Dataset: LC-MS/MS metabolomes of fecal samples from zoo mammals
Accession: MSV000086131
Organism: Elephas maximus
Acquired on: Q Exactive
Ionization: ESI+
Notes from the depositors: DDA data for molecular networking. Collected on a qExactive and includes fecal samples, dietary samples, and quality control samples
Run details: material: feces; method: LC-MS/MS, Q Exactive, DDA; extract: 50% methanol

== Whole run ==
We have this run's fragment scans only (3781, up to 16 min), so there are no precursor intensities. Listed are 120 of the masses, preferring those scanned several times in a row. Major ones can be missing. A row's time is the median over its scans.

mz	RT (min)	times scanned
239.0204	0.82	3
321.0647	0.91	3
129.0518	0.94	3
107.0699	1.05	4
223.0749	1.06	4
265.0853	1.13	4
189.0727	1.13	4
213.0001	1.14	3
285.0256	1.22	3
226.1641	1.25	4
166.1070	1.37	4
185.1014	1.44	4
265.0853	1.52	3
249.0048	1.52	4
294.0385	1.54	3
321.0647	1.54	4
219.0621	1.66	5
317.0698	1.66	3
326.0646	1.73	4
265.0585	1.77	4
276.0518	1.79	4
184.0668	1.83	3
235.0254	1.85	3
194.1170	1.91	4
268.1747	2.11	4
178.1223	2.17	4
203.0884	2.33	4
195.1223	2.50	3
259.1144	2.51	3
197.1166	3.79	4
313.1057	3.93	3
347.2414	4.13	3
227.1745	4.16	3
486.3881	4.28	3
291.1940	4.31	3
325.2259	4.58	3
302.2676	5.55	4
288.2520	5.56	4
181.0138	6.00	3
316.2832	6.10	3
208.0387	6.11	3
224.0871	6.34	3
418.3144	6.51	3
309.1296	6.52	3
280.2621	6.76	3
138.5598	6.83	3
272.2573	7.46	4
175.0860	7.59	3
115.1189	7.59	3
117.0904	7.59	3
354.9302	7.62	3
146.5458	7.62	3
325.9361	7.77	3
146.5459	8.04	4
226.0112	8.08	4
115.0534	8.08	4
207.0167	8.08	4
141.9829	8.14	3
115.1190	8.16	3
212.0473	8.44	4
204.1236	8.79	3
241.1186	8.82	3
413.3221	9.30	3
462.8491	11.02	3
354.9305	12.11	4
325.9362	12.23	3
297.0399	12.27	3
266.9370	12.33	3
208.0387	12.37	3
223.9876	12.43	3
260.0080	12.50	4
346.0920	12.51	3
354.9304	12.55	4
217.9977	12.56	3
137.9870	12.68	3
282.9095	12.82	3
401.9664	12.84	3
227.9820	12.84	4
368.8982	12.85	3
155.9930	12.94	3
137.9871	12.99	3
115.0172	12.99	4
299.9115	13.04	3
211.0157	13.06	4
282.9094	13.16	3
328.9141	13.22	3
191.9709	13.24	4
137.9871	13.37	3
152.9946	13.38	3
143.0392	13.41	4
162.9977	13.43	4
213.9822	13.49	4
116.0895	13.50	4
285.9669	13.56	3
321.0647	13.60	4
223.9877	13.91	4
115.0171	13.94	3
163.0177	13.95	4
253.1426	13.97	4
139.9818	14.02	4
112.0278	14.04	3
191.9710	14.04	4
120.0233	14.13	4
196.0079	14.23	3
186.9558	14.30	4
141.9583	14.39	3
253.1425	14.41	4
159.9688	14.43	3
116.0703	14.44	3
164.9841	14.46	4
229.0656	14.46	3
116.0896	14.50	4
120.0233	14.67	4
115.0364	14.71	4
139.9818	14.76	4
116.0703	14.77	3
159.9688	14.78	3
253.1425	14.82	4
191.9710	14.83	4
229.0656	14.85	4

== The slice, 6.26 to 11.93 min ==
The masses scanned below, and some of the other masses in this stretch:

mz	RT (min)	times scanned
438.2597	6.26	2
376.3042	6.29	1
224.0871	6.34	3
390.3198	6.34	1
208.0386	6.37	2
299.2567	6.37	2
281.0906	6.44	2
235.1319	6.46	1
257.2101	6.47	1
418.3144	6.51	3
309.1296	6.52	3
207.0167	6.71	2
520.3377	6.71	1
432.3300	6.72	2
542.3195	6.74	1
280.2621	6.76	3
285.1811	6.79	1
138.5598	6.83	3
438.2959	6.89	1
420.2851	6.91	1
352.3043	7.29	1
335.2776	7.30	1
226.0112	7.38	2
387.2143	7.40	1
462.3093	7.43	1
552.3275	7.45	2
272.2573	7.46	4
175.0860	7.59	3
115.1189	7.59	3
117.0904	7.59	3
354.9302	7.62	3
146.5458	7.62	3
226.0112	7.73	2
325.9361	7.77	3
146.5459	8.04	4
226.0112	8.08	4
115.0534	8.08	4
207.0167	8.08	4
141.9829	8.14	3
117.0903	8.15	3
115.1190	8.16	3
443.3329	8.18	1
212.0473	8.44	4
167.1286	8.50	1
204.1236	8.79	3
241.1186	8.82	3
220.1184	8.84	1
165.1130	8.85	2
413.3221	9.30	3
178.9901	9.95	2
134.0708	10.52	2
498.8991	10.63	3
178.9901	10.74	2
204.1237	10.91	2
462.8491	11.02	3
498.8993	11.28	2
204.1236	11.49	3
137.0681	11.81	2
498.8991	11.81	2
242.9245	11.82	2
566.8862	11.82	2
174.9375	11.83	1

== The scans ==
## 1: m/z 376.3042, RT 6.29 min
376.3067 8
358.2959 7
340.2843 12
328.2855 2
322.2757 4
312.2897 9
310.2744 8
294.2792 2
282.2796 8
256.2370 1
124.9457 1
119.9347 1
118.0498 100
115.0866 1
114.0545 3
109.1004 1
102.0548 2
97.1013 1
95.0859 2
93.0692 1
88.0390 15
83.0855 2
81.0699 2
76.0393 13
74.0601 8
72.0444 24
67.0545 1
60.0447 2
Fragments: 118.0498 C4H8NO3+, 72.0444 C3H6NO+. Composition C20H42NO5+; not identified further. Estimated probability 1.00. Likely class: Carboxylic acids and derivatives.

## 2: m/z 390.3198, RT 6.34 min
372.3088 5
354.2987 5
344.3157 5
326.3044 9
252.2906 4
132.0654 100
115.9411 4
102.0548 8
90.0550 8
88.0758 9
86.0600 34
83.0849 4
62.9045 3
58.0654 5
Assigned product ions: 326.3044 C20H40NO2+, 132.0654 C5H10NO3+, 102.0548 C4H8NO2+, 90.0550 C3H8NO2+, 88.0758 C4H10NO+, 86.0600 C4H8NO+. Likely formula C21H43NO5 ([M+H]+, ion C21H44NO5+). Estimated probability 0.96.
Candidates for C21H43NO5 [M+H]+, with the chance of each: CCCCCCCCCCCCCCC(O)C(O)C(CO)NC(C)C(=O)O (in silico) 0.18; something else 0.82

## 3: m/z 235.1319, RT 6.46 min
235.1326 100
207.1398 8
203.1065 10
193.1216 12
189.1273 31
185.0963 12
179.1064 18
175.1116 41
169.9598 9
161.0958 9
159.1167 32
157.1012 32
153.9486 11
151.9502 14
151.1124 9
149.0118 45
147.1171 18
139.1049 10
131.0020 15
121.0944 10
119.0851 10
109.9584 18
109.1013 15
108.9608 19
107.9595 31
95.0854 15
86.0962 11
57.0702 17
Mass differences fit CH4O to 203.1065, C2H2O to 193.1216, CH2O2 to 189.1273, C2H4O2 to 175.1116. Small ions: 159.1167 C12H15+, 157.1012 C12H13+, 147.1171 C11H15+, 109.1013 C8H13+, 57.0702 C4H9+. Formula: undetermined. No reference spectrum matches.

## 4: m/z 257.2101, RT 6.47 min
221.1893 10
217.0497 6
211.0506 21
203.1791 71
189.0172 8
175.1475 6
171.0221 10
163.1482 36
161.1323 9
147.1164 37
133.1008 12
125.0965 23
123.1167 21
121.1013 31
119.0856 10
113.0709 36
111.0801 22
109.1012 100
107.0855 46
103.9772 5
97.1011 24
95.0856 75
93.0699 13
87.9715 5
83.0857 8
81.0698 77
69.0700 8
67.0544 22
Assigned ions: 109.1012 C8H13+, 81.0698 C6H9+. Composition C15H29O3+; not identified further. Estimated probability 0.99.

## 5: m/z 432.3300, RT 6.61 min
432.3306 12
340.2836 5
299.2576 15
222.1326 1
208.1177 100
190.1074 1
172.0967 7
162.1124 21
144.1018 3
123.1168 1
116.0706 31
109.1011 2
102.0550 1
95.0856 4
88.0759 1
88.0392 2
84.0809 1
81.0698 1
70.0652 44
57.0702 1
Fragments: 208.1177 C8H18NO5+, 116.0706 C5H10NO2+, 70.0652 C4H8N+. Best ion formula, uncertain: C23H46NO6+. Estimated probability 0.57.

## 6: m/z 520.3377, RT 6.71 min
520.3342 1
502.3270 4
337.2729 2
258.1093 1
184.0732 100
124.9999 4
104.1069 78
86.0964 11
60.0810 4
Assigned product ions: 184.0732 C5H15NO4P+, 104.1069 C5H14NO+. Level 3: LPC 18:2 | C26H50NO7P | [M+H]+. Double-bond position and branching are not determined.

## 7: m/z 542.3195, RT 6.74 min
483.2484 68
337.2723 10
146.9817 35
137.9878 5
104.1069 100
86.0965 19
Elutes with scan 6, and the two masses fit one molecule, C26H50NO7P, as [M+H]+ there and [M+Na]+ here. The ion is then C26H50NNaO7P+.

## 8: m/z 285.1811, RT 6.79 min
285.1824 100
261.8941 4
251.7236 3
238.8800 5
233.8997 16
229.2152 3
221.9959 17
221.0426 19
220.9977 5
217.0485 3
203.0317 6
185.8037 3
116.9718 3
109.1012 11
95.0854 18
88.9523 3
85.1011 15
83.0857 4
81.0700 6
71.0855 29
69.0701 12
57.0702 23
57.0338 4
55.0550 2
Composition C17H26NaO2+; not identified further. Another ion of the same compound would help confirm this. Estimated probability 0.97.

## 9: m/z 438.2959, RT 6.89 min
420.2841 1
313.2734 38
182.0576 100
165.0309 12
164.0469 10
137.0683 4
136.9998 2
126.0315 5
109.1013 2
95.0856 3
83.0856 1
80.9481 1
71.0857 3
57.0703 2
Assigned product ions: 313.2734 C19H37O3+, 182.0576 C5H13NO4P+, 165.0309 C5H10O4P+, 164.0469 C5H11NO3P+. Composition C21H45NO6P+; not identified further. Estimated probability 0.98.

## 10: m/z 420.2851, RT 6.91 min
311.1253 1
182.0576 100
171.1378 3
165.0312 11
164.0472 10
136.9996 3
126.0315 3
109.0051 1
Composition C21H43NO5P+; not identified further. Another ion of the same compound would help confirm this. Estimated probability 0.91.

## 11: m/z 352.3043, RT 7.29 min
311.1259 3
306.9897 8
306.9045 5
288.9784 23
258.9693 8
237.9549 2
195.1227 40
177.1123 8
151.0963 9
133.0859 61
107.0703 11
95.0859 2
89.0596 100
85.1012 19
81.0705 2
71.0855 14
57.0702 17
Assigned ions: 195.1227 C8H19O5+, 85.1012 C6H13+, 57.0702 C4H9+. Likely formula C18H38O5 ([M+NH4]+, ion C18H42NO5+). Estimated probability 0.93. Likely class: Organooxygen compounds.
Candidates for C18H38O5 [M+NH4]+, with the chance of each: 2-[2-[2-(2-decoxyethoxy)ethoxy]ethoxy]ethanol, CCCCCCCCCCOCCOCCOCCOCCO 0.37; 2-[2-[2-[2-(8-methylnonoxy)ethoxy]ethoxy]ethoxy]ethanol, CC(C)CCCCCCCOCCOCCOCCOCCO 0.05; something else 0.58

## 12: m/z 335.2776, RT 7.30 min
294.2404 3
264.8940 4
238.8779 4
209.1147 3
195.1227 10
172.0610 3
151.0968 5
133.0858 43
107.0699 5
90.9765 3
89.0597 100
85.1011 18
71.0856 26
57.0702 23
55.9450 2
Appears at about the same time as scan 11, and together they fit one molecule, C18H38O5, as [M+NH4]+ there and [M+H]+ here. Fragments: 195.1227 C8H19O5+, 85.1011 C6H13+, 71.0856 C5H11+, 57.0702 C4H9+. [M+H]+ of C18H38O5; a weak lead is 2-[2-[2-(2-decoxyethoxy)ethoxy]ethoxy]ethanol, CCCCCCCCCCOCCOCCOCCOCCO or something close to it. Estimated probability 0.69. Likely class: Organooxygen compounds.

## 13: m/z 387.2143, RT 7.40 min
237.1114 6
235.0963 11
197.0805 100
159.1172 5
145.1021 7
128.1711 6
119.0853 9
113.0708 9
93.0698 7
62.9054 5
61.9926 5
Fragments: 235.0963 C13H15O4+, 197.0805 C10H13O4+, 145.1021 C11H13+, 119.0853 C9H11+. Composition C23H31O5+; not identified further. Estimated probability 0.96.

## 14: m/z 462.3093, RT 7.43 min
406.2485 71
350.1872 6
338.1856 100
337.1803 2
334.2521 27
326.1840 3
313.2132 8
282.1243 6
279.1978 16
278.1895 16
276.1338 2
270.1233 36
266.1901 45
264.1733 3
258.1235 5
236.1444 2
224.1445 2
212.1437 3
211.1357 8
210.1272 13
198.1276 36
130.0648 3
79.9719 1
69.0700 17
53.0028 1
Fragments: 406.2485 C25H32N3O2+, 338.1856 C20H24N3O2+, 266.1901 C19H24N+. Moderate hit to echinulin, C=CC(C)(C)c1[nH]c2c(CC=C(C)C)cc(CC=C(C)C)cc2c1CC1NC(=O)C(C)NC1=O; C29H39N3O2 as [M+H]+. The formula is firmer than the structure. Compound class: Organic acids and derivatives > Carboxylic acids and derivatives.

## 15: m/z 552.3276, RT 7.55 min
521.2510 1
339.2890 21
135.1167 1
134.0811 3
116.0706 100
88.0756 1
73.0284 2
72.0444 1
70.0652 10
Assigned ions: 339.2890 C21H39O3+, 116.0706 C5H10NO2+, 70.0652 C4H8N+. Likely formula C26H50NO9P ([M+H]+, ion C26H51NO9P+). Estimated probability 0.93. Likely class: Glycerophospholipids.

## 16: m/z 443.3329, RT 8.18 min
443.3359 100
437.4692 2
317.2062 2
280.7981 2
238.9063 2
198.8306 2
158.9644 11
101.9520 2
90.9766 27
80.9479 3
Best ion formula, uncertain: C23H48NaO6+. Another ion of the same compound would help confirm this.

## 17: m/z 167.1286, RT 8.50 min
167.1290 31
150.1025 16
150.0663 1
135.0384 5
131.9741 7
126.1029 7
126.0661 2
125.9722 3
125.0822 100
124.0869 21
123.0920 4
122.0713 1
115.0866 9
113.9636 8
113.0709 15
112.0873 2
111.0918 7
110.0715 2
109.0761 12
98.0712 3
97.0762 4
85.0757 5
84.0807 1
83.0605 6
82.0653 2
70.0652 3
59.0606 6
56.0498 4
Fragments: 125.0822 C5H9N4+, 124.0869 C6H10N3+. Composition C8H15N4+; not identified further. Estimated probability 1.00.

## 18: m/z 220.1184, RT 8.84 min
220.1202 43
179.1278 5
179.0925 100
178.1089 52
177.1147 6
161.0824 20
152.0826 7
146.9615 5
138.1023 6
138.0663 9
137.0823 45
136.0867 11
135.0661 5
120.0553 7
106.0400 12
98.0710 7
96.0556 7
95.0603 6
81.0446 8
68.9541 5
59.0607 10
Fragments: 179.0925 C8H11N4O+, 178.1089 C8H12N5+. Composition C10H14N5O+; not identified further. Estimated probability 0.99.

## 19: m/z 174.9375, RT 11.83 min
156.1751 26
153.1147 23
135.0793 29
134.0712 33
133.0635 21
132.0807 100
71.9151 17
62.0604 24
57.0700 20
Formula: undetermined. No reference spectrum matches.

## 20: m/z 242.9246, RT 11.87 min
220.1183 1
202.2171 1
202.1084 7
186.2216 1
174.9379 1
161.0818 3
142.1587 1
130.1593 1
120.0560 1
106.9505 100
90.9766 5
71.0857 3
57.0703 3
Likely salt cluster ion: C3HO4F3Na2K+. A better scan would help confirm this. Estimated probability 0.95.

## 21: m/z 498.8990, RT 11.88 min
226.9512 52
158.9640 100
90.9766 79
Likely salt cluster ion. Estimated probability 0.96.

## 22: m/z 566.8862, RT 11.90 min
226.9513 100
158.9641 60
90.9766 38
Likely salt cluster ion. Estimated probability 0.80.

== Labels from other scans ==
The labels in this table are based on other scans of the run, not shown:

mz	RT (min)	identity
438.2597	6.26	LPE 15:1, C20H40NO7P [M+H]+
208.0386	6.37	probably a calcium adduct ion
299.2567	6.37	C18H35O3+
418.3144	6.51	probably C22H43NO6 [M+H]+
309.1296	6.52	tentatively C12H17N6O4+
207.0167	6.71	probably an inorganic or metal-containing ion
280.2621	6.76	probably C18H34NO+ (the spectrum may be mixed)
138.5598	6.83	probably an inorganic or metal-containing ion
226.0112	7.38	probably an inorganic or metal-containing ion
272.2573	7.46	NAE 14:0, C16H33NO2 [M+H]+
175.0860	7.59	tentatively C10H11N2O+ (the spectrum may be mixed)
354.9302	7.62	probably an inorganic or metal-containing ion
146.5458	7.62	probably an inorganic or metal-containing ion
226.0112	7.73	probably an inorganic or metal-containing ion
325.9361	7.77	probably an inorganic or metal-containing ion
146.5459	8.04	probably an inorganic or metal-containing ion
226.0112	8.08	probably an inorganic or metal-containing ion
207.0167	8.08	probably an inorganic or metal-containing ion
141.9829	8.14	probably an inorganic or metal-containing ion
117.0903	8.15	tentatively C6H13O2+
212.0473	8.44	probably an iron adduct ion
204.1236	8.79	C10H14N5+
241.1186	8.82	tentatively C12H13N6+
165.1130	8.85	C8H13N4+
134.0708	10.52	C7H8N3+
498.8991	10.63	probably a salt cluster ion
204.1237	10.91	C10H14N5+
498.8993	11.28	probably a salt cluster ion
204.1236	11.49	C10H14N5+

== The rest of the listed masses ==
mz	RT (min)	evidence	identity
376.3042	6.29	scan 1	C20H42NO5+
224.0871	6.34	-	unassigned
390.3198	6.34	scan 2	probably C21H43NO5 [M+H]+
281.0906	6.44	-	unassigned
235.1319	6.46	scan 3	unassigned
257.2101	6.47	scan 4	C15H29O3+
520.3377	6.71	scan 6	LPC 18:2, C26H50NO7P [M+H]+
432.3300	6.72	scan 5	tentatively C23H46NO6+
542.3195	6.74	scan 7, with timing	probably [M+Na]+ of the molecule that gives 520.3377 (LPC 18:2)
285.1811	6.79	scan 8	probably C17H26NaO2+
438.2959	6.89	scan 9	C21H45NO6P+
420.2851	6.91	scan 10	probably C21H43NO5P+
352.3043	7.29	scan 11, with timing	probably [M+NH4]+ of the molecule that gives 335.2776 (C18H38O5), usually a lab contaminant
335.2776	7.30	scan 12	tentatively 2-[2-[2-(2-decoxyethoxy)ethoxy]ethoxy]ethanol or an isomer, C18H38O5 [M+H]+, usually a lab contaminant
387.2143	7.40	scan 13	C23H31O5+
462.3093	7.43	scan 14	tentatively echinulin or an isomer, C29H39N3O2 [M+H]+
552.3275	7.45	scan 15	probably C26H50NO9P [M+H]+
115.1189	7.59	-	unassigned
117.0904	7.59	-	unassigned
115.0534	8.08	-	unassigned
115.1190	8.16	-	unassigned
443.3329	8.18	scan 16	tentatively C23H48NaO6+
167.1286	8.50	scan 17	C8H15N4+
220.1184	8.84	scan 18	C10H14N5O+
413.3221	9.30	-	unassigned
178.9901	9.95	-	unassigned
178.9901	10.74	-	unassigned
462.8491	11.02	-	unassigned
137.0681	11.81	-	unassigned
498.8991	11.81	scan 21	probably a salt cluster ion
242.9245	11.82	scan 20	probably a salt cluster ion
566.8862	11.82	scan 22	probably a salt cluster ion
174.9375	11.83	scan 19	unassigned

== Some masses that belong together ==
- At 6.71 min, 2 masses probably come from one molecule, LPC 18:2 (C26H50NO7P): 520.3377 [M+H]+ and 542.3195 [M+Na]+.
- At 7.30 min, 2 masses probably come from one molecule, tentatively 2-[2-[2-(2-decoxyethoxy)ethoxy]ethoxy]ethanol or an isomer (C18H38O5), usually a lab contaminant: 335.2776 [M+H]+ and 352.3043 [M+NH4]+.